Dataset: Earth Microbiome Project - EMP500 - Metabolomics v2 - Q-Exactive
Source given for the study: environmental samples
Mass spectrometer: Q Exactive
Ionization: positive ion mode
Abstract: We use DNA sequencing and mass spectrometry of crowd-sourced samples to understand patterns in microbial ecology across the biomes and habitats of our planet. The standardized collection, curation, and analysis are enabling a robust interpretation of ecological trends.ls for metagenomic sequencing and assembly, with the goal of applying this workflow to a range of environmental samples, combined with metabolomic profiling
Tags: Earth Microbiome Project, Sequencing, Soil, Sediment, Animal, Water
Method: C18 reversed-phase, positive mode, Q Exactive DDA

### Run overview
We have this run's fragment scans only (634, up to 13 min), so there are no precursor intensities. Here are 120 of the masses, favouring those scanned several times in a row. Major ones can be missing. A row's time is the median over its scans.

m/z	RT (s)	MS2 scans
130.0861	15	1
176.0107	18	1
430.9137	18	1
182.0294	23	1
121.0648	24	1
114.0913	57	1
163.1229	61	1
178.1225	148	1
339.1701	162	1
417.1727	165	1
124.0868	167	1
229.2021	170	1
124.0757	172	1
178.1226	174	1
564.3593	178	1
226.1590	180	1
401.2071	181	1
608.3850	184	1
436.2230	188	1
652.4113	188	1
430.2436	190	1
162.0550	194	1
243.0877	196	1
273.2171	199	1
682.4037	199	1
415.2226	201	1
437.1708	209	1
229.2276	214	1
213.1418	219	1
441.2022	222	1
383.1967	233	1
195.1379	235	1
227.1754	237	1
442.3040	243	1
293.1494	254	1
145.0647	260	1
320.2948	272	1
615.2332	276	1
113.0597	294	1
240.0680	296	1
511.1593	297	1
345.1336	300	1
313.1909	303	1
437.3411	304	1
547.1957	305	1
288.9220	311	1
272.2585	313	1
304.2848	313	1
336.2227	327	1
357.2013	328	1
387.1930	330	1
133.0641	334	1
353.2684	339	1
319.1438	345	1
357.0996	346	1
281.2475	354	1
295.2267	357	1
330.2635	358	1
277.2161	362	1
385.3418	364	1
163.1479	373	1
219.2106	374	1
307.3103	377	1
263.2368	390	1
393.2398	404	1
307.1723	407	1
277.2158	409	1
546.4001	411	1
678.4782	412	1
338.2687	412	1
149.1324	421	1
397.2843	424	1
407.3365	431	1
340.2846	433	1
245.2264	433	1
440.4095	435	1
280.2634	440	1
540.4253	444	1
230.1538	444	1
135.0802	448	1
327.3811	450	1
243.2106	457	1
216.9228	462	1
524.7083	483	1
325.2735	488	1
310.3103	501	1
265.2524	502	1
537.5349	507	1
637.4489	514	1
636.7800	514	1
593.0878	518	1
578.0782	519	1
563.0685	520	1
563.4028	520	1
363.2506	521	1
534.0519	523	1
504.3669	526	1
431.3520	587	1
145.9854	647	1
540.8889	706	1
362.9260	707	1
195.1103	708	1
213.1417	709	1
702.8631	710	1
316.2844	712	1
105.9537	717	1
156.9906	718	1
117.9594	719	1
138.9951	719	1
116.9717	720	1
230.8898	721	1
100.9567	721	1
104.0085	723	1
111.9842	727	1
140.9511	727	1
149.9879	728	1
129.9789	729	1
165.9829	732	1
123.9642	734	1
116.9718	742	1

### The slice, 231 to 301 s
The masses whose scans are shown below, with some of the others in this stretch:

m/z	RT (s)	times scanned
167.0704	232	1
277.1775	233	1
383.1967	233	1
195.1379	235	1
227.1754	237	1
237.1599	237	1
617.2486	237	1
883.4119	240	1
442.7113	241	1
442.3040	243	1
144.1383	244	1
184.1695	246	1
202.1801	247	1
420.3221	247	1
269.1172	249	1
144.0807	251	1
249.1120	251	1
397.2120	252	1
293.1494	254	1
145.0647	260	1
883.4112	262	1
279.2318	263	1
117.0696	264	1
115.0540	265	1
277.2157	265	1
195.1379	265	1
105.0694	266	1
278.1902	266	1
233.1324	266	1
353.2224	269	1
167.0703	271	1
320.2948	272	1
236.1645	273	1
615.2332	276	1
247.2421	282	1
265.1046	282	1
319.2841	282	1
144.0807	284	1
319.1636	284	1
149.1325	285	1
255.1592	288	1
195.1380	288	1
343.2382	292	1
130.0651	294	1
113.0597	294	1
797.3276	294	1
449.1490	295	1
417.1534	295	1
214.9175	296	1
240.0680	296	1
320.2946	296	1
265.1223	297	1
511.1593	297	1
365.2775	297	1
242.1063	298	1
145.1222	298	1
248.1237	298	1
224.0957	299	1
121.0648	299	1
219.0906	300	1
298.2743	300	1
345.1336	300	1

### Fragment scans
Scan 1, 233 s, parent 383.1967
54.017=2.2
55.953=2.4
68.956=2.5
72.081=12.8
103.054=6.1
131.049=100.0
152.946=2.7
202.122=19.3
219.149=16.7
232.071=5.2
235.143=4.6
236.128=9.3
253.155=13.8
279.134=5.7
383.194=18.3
C22H27N2O4+; most likely C22H26N2O4 as [M+H]+. No structure assigned. Class: Cinnamic acids and derivatives.
Possible structures for C22H26N2O4 [M+H]+ (probability):
O=C(C=Cc1ccccc1)NCCCCNC(=O)CCc1ccc(O)c(O)c1 (in silico): 0.19
none of these: 0.81
Peak assignments:
383.194: C22H27N2O4+ (precursor)
279.134: C14H19N2O4+
253.155: C13H21N2O3+
236.128: C13H18NO3+
235.143: C13H19N2O2+
219.149: C13H19N2O+
202.122: C13H16NO+
131.049: C9H7O+
103.054: C8H7+
72.081: C4H10N+

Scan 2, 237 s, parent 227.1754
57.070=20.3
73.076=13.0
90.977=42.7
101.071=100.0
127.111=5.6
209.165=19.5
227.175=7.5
C12H23N2O2+; most likely C12H22N2O2 as [M+H]+. No structure assigned. Class: Carboxylic acids and derivatives.
Peak assignments:
227.175: C12H23N2O2+ (precursor)
209.165: C12H21N2O+ loss of H2O
127.111: C8H15O+
101.071: C4H9N2O+
73.076: C3H9N2+
57.070: C4H9+

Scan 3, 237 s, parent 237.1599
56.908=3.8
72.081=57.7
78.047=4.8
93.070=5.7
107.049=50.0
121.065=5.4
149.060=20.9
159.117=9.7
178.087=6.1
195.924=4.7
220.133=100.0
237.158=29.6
C13H21N2O2+; most likely C13H20N2O2 as [M+H]+. No structure assigned. Class: Benzene and substituted derivatives.
Possible structures for C13H20N2O2 [M+H]+ (probability):
N-(4-aminobutyl)-3-(2-hydroxyphenyl)propanamide, NCCCCNC(=O)CCc1ccccc1O: 0.10
N-(4-aminobutyl)-3-(4-hydroxyphenyl)propanimidic acid, NCCCCNC(=O)CCc1ccc(O)cc1: 0.08
NCCCCNC(=O)CCc1cccc(O)c1 (in silico): 0.03
none of these: 0.79
Peak assignments:
237.158: C13H21N2O2+ (precursor)
220.133: C13H18NO2+ loss of NH3
178.087: C10H12NO2+ loss of C3H9N
159.117: C12H15+ loss of CH6N2O2
149.060: C9H9O2+ loss of C4H12N2
121.065: C8H9O+
107.049: C7H7O+
93.070: C7H9+
72.081: C4H10N+

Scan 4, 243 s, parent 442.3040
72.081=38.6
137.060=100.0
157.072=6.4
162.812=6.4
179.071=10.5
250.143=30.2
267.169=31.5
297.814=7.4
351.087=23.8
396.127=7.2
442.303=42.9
Ion formula probably C24H41N3NaO3+. Another ion of the same compound would help confirm this.
Peak assignments:
442.303: C24H41N3NaO3+ (precursor)
267.169: C14H23N2O3+
179.071: C10H11O3+
137.060: C8H9O2+
72.081: C4H10N+

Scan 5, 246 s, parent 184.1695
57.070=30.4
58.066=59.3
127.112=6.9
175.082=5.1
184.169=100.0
C11H22NO+; most likely C11H21NO as [M+H]+. No structure assigned.
Peak assignments:
184.169: C11H22NO+ (precursor)
127.112: C8H15O+ loss of C3H7N
58.066: C3H8N+
57.070: C4H9+

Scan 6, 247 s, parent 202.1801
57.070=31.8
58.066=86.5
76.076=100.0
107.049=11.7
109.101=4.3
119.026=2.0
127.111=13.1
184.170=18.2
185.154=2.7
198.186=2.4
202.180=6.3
Tentatively N-(2-hydroxypropyl)octanamide, CCCCCCCC(=O)NCC(C)O (C11H23NO2, [M+H]+). Class: Fatty Acyls.
Possible structures for C11H23NO2 [M+H]+ (probability):
N-(2-hydroxypropyl)octanamide, CCCCCCCC(=O)NCC(C)O: 0.61
none of these: 0.39
Peak assignments:
202.180: C11H24NO2+ (precursor)
184.170: C11H22NO+ loss of H2O
127.111: C8H15O+ loss of C3H9NO
109.101: C8H13+
76.076: C3H10NO+
58.066: C3H8N+
57.070: C4H9+

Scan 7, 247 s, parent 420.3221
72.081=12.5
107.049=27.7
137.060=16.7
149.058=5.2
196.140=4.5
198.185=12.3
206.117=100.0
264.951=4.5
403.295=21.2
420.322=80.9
Ion formula probably C24H42N3O3+.
Peak assignments:
420.322: C24H42N3O3+ (precursor)
403.295: C24H39N2O3+ loss of NH3
206.117: C12H16NO2+
198.185: C12H24NO+
137.060: C8H9O2+
107.049: C7H7O+
72.081: C4H10N+

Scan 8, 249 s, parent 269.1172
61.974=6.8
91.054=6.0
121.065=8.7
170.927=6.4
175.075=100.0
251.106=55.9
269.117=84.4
Composition C17H17O3+; not identified further.
Possible structures (probability):
Diphenolic acid, CC(CCC(=O)O)(c1ccc(O)cc1)c1ccc(O)cc1 as [M+H-H2O]+: 0.29
CC(=O)C(=Cc1ccc(O)cc1)Cc1ccc(O)cc1 as [M+H]+: 0.06
none of these: 0.65
Peak assignments:
269.117: C17H17O3+ (precursor)
251.106: C17H15O2+ loss of H2O
175.075: C11H11O2+ loss of C6H6O
121.065: C8H9O+
91.054: C7H7+

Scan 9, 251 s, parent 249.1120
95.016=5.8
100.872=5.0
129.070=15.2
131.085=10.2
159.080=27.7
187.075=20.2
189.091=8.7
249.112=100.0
Composition C14H17O4+; not identified further.
Peak assignments:
249.112: C14H17O4+ (precursor)
189.091: C12H13O2+ loss of C2H4O2
187.075: C12H11O2+ loss of C2H6O2
159.080: C11H11O+ loss of C3H6O3
131.085: C10H11+
129.070: C10H9+

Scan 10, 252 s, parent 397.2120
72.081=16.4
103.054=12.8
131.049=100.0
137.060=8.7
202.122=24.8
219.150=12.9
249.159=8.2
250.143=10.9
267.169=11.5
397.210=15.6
C23H29N2O4+; most likely C23H28N2O4 as [M+H]+. No structure assigned. Class: Cinnamic acids and derivatives.
Possible structures for C23H28N2O4 [M+H]+ (probability):
COc1cc(CCC(=O)NCCCCNC(=O)C=Cc2ccccc2)ccc1O (in silico): 0.20
none of these: 0.80
Peak assignments:
397.210: C23H29N2O4+ (precursor)
250.143: C14H20NO3+
249.159: C14H21N2O2+
202.122: C13H16NO+
137.060: C8H9O2+
131.049: C9H7O+
103.054: C8H7+
72.081: C4H10N+

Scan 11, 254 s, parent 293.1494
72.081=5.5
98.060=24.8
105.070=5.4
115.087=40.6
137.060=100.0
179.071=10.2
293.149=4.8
Composition C15H21N2O4+; not identified further.
Peak assignments:
293.149: C15H21N2O4+ (precursor)
179.071: C10H11O3+
137.060: C8H9O2+
115.087: C5H11N2O+
105.070: C8H9+
98.060: C5H8NO+
72.081: C4H10N+

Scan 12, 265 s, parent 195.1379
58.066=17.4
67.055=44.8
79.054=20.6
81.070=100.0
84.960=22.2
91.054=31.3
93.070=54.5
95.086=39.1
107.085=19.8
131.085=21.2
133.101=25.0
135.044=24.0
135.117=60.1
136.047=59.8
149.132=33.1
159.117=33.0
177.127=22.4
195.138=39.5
Composition C12H19O2+; not identified further.
Peak assignments:
195.138: C12H19O2+ (precursor)
177.127: C12H17O+ loss of H2O
159.117: C12H15+ loss of 2 H2O
149.132: C11H17+ loss of CH2O2
135.117: C10H15+ loss of C2H4O2
133.101: C10H13+ loss of C2H6O2
131.085: C10H11+
107.085: C8H11+ loss of C4H8O2
95.086: C7H11+
93.070: C7H9+
91.054: C7H7+
81.070: C6H9+
79.054: C6H7+
67.055: C5H7+

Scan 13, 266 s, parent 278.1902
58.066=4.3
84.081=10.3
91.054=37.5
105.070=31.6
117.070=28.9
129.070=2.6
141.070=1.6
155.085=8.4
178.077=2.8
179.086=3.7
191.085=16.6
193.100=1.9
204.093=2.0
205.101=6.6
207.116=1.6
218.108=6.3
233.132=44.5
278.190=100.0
Neutral formula C20H23N ([M+H]+); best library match Amitriptyline, SMILES CN(C)CCC=C1c2ccccc2CCc2ccccc21. (Dibenzocycloheptenes).
Peak assignments:
278.190: C20H24N+ (precursor)
233.132: C18H17+ loss of C2H7N
218.108: C17H14+•
207.116: C16H15+ loss of C4H9N
205.101: C16H13+ loss of C4H11N
193.100: C15H13+ loss of C5H11N
191.085: C15H11+ loss of C5H13N
179.086: C14H11+ loss of C6H13N
155.085: C12H11+
141.070: C11H9+
129.070: C10H9+
117.070: C9H9+
105.070: C8H9+
91.054: C7H7+ benzyl/tropylium
84.081: C5H10N+
58.066: C3H8N+ dimethyliminium

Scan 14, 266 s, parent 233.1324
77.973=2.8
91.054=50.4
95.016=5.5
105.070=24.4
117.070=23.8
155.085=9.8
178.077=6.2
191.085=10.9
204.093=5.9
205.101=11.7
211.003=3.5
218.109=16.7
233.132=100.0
Composition C18H17+; not identified further.
Peak assignments:
233.132: C18H17+ (precursor)
218.109: C17H14+•
205.101: C16H13+ loss of C2H4
204.093: C16H12+•
191.085: C15H11+ loss of C3H6
178.077: C14H10+•
155.085: C12H11+ loss of C6H6
117.070: C9H9+
105.070: C8H9+
91.054: C7H7+

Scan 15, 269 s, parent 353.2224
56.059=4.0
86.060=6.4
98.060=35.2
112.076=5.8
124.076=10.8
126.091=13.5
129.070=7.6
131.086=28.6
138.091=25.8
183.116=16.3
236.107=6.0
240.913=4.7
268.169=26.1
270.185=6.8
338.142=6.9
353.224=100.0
Composition C22H29N2O2+; not identified further.
Peak assignments:
353.224: C22H29N2O2+ (precursor)
270.185: C18H24NO+ loss of C4H5NO
268.169: C18H22NO+ loss of C4H7NO
236.107: C16H14NO+
183.116: C14H15+
138.091: C8H12NO+
131.086: C10H11+
129.070: C10H9+
126.091: C7H12NO+
124.076: C7H10NO+
112.076: C6H10NO+
98.060: C5H8NO+
86.060: C4H8NO+

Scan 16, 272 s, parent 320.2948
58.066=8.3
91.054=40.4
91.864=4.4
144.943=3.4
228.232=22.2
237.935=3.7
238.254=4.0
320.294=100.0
C21H38NO+; most likely C21H38NO as [M]+. No structure assigned. Class: Benzene and substituted derivatives.
Possible structures for C21H38NO [M]+ (probability):
benzyl-(12-hydroxydodecyl)-dimethylazanium, C[N+](C)(CCCCCCCCCCCCO)Cc1ccccc1: 0.48
benzyl-(2-hydroxydodecyl)-dimethylazanium, CCCCCCCCCCC(O)C[N+](C)(C)Cc1ccccc1: 0.12
benzyl-(11-hydroxydodecyl)-dimethylazanium, CC(O)CCCCCCCCCC[N+](C)(C)Cc1ccccc1: 0.10
none of these: 0.30
Peak assignments:
320.294: C21H38NO+ (precursor)
228.232: C14H30NO+ loss of C7H8
91.054: C7H7+
58.066: C3H8N+

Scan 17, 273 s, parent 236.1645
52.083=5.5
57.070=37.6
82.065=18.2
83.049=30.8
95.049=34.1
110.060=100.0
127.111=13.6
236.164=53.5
C14H22NO2+; most likely C14H21NO2 as [M+H]+. No structure assigned.
Peak assignments:
236.164: C14H22NO2+ (precursor)
127.111: C8H15O+
110.060: C6H8NO+
95.049: C6H7O+
83.049: C5H7O+
82.065: C5H8N+
57.070: C4H9+

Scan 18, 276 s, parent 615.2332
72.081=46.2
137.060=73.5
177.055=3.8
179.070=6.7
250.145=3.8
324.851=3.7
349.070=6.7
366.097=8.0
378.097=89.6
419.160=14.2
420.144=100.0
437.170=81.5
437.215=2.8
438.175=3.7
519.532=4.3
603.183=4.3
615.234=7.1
Ion formula probably C34H35N2O9+. This scan alone may not settle the call.
Peak assignments:
615.234: C34H35N2O9+ (precursor)
437.170: C24H25N2O6+
420.144: C24H22NO6+
419.160: C24H23N2O5+
378.097: C21H16NO6+
366.097: C20H16NO6+
349.070: C20H13O6+
179.070: C10H11O3+
137.060: C8H9O2+
72.081: C4H10N+

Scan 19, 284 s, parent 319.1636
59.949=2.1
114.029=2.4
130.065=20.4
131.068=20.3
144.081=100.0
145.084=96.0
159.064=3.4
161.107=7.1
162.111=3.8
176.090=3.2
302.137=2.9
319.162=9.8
Fragments with one fitting formula: 161.107 C10H13N2+, 144.081 C10H10N+, 130.065 C9H8N+. Possible markers: 130.065 (indole methylene).

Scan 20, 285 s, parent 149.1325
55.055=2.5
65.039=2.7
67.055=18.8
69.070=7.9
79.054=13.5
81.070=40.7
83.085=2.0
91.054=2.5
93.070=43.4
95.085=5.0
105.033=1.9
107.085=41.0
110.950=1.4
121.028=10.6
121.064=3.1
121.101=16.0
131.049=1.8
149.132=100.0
Composition C11H17+; not identified further.
Peak assignments:
149.132: C11H17+ (precursor)
121.101: C9H13+ loss of C2H4
107.085: C8H11+ loss of C3H6
95.085: C7H11+ loss of C4H6
93.070: C7H9+ loss of C4H8
91.054: C7H7+ loss of C4H10
83.085: C6H11+ loss of C5H6
81.070: C6H9+ loss of C5H8
79.054: C6H7+ loss of C5H10
69.070: C5H9+ loss of C6H8
67.055: C5H7+ loss of C6H10
65.039: C5H5+ loss of C6H12
55.055: C4H7+ loss of C7H10

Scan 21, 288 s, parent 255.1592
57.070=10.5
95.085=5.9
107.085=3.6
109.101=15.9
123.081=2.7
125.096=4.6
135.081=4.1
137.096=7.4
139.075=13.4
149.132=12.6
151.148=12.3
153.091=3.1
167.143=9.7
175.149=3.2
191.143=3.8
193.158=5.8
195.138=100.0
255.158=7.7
Composition C14H23O4+; not identified further.
Peak assignments:
255.158: C14H23O4+ (precursor)
195.138: C12H19O2+ loss of C2H4O2
193.158: C13H21O+ loss of CH2O3
167.143: C11H19O+ loss of C3H4O3
151.148: C11H19+
149.132: C11H17+
139.075: C8H11O2+
137.096: C9H13O+
135.081: C9H11O+
125.096: C8H13O+
109.101: C8H13+
95.085: C7H11+
57.070: C4H9+

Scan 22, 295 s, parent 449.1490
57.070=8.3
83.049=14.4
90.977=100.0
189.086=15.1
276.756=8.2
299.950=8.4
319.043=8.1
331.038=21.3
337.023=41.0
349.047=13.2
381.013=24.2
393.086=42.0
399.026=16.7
Losses from the precursor: C4H8 to 393.086. Fragments with one fitting formula: 83.049 C5H7O+, 57.070 C4H9+.

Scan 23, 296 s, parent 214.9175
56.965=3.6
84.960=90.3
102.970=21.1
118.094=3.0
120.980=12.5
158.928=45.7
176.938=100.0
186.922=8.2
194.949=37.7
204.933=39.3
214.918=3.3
Reads as inorganic or metal-containing ion.

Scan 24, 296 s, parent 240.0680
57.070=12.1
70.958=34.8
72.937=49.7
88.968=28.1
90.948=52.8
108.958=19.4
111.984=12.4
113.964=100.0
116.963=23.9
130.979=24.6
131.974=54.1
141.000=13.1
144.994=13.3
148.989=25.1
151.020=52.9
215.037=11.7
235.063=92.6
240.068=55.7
Likely iron adduct ion: FeC10H18NO2+.

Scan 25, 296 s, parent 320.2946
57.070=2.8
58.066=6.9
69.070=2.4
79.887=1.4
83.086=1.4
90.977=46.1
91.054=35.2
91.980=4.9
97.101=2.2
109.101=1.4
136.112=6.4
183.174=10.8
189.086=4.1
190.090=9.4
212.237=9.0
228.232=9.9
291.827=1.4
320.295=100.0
Composition C21H38NO+; not identified further. Class: Benzene and substituted derivatives.
Peak assignments:
320.295: C21H38NO+ (precursor)
228.232: C14H30NO+ loss of C7H8
212.237: C14H30N+
183.174: C12H23O+
136.112: C9H14N+
97.101: C7H13+
91.054: C7H7+
69.070: C5H9+
58.066: C3H8N+
57.070: C4H9+

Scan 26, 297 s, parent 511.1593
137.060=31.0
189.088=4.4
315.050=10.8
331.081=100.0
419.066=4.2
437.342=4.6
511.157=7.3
C27H27O10+; most likely C27H26O10 as [M+H]+. No structure assigned. Class: Flavonoids.
Possible structures for C27H26O10 [M+H]+ (probability):
COc1cc(CC(CO)Oc2c(OC)cc(-c3cc(=O)c4c(O)cc(O)cc4o3)cc2OC)ccc1O: 0.16
none of these: 0.84
Peak assignments:
511.157: C27H27O10+ (precursor)
331.081: C17H15O7+
315.050: C16H11O7+
137.060: C8H9O2+

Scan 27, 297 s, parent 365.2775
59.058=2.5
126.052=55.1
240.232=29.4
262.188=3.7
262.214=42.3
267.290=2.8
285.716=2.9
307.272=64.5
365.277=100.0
Lauramidopropyl betaine, CCCCCCCCCCCC(=O)NCCC[N+](C)(C)CC(=O)[O-] or a close isomer (C19H38N2O3, [M+Na]+). Class: Carboxylic acids and derivatives.
Peak assignments:
365.277: C19H38N2NaO3+ (precursor)
307.272: C17H36N2NaO+ loss of C2H2O2
262.214: C15H29NNaO+
240.232: C15H30NO+
126.052: C4H9NNaO2+

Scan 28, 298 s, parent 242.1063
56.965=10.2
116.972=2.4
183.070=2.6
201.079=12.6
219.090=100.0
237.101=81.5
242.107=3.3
Reads as metal adduct ion.

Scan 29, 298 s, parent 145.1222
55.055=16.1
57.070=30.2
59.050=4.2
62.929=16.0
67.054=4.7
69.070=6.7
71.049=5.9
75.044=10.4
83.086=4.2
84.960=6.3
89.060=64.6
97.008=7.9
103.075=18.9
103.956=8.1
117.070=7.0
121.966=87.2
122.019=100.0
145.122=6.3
Composition C8H17O2+; not identified further. Much of the strong signal is not assigned to this ion.

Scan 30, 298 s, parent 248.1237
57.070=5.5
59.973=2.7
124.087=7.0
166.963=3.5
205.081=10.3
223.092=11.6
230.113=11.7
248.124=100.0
Losses from the precursor: H2O to 230.113. Fragments with one fitting formula: 124.087 C6H10N3+, 57.070 C4H9+.

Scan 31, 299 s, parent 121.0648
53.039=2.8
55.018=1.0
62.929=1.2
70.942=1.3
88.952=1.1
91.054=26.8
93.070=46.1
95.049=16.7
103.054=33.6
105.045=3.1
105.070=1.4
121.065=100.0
Composition C8H9O+; not identified further. Class: Benzene and substituted derivatives.
Peak assignments:
121.065: C8H9O+ (precursor)
103.054: C8H7+ loss of H2O
95.049: C6H7O+ loss of C2H2
93.070: C7H9+ loss of CO
91.054: C7H7+ loss of CH2O
53.039: C4H5+ loss of C4H4O

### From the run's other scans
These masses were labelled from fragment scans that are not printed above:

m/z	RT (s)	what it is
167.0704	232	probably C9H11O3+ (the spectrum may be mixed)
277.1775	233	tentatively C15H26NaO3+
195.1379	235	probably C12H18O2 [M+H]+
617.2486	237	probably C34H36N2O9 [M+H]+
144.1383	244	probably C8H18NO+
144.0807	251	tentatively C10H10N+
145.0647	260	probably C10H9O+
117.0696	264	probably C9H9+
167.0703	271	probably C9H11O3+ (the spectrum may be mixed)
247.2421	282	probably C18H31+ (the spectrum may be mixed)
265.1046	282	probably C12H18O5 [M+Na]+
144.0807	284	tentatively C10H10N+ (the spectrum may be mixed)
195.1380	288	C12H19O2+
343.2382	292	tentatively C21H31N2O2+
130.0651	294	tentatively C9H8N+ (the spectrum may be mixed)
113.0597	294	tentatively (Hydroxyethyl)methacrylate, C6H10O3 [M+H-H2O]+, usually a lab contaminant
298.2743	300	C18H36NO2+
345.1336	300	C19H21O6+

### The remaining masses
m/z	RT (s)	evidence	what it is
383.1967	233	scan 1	probably C22H26N2O4 [M+H]+
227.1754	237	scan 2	probably C12H22N2O2 [M+H]+
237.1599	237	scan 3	probably C13H20N2O2 [M+H]+
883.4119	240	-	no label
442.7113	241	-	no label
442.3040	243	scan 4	tentatively C24H41N3NaO3+
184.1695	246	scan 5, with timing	probably [M+H-H2O]+ of the molecule that gives 202.1801 (tentatively N-(2-hydroxypropyl)octanamide), usually a lab contaminant
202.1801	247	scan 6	tentatively N-(2-hydroxypropyl)octanamide, C11H23NO2 [M+H]+, usually a lab contaminant
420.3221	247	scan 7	tentatively C24H42N3O3+
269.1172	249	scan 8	C17H17O3+
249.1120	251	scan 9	C14H17O4+
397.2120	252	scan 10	probably C23H28N2O4 [M+H]+
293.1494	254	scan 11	C15H21N2O4+
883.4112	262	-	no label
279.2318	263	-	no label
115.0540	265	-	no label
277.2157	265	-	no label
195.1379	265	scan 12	C12H19O2+
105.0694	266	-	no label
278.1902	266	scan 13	putatively Amitriptyline, C20H23N [M+H]+
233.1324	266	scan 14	C18H17+
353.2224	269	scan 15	C22H29N2O2+
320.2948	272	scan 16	probably C21H38NO [M]+
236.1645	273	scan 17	probably C14H21NO2 [M+H]+
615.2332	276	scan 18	tentatively C34H35N2O9+
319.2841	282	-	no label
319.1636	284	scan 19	no label
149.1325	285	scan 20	C11H17+
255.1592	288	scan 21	C14H23O4+
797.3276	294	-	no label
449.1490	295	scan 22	no label
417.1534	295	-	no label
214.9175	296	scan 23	probably an inorganic or metal-containing ion
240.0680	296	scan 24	probably an iron adduct ion
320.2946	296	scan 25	C21H38NO+
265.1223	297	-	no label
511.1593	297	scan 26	probably C27H26O10 [M+H]+
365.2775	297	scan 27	Lauramidopropyl betaine or an isomer, C19H38N2O3 [M+Na]+, usually a lab contaminant
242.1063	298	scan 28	probably a metal adduct ion
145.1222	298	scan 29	probably C8H17O2+ (the spectrum may be mixed)
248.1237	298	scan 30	no label
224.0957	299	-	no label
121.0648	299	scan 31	C8H9O+
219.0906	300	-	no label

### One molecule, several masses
- At 247 s, 2 masses probably come from one molecule, tentatively N-(2-hydroxypropyl)octanamide (C11H23NO2), usually a lab contaminant: 202.1801 [M+H]+ and 184.1695 [M+H-H2O]+.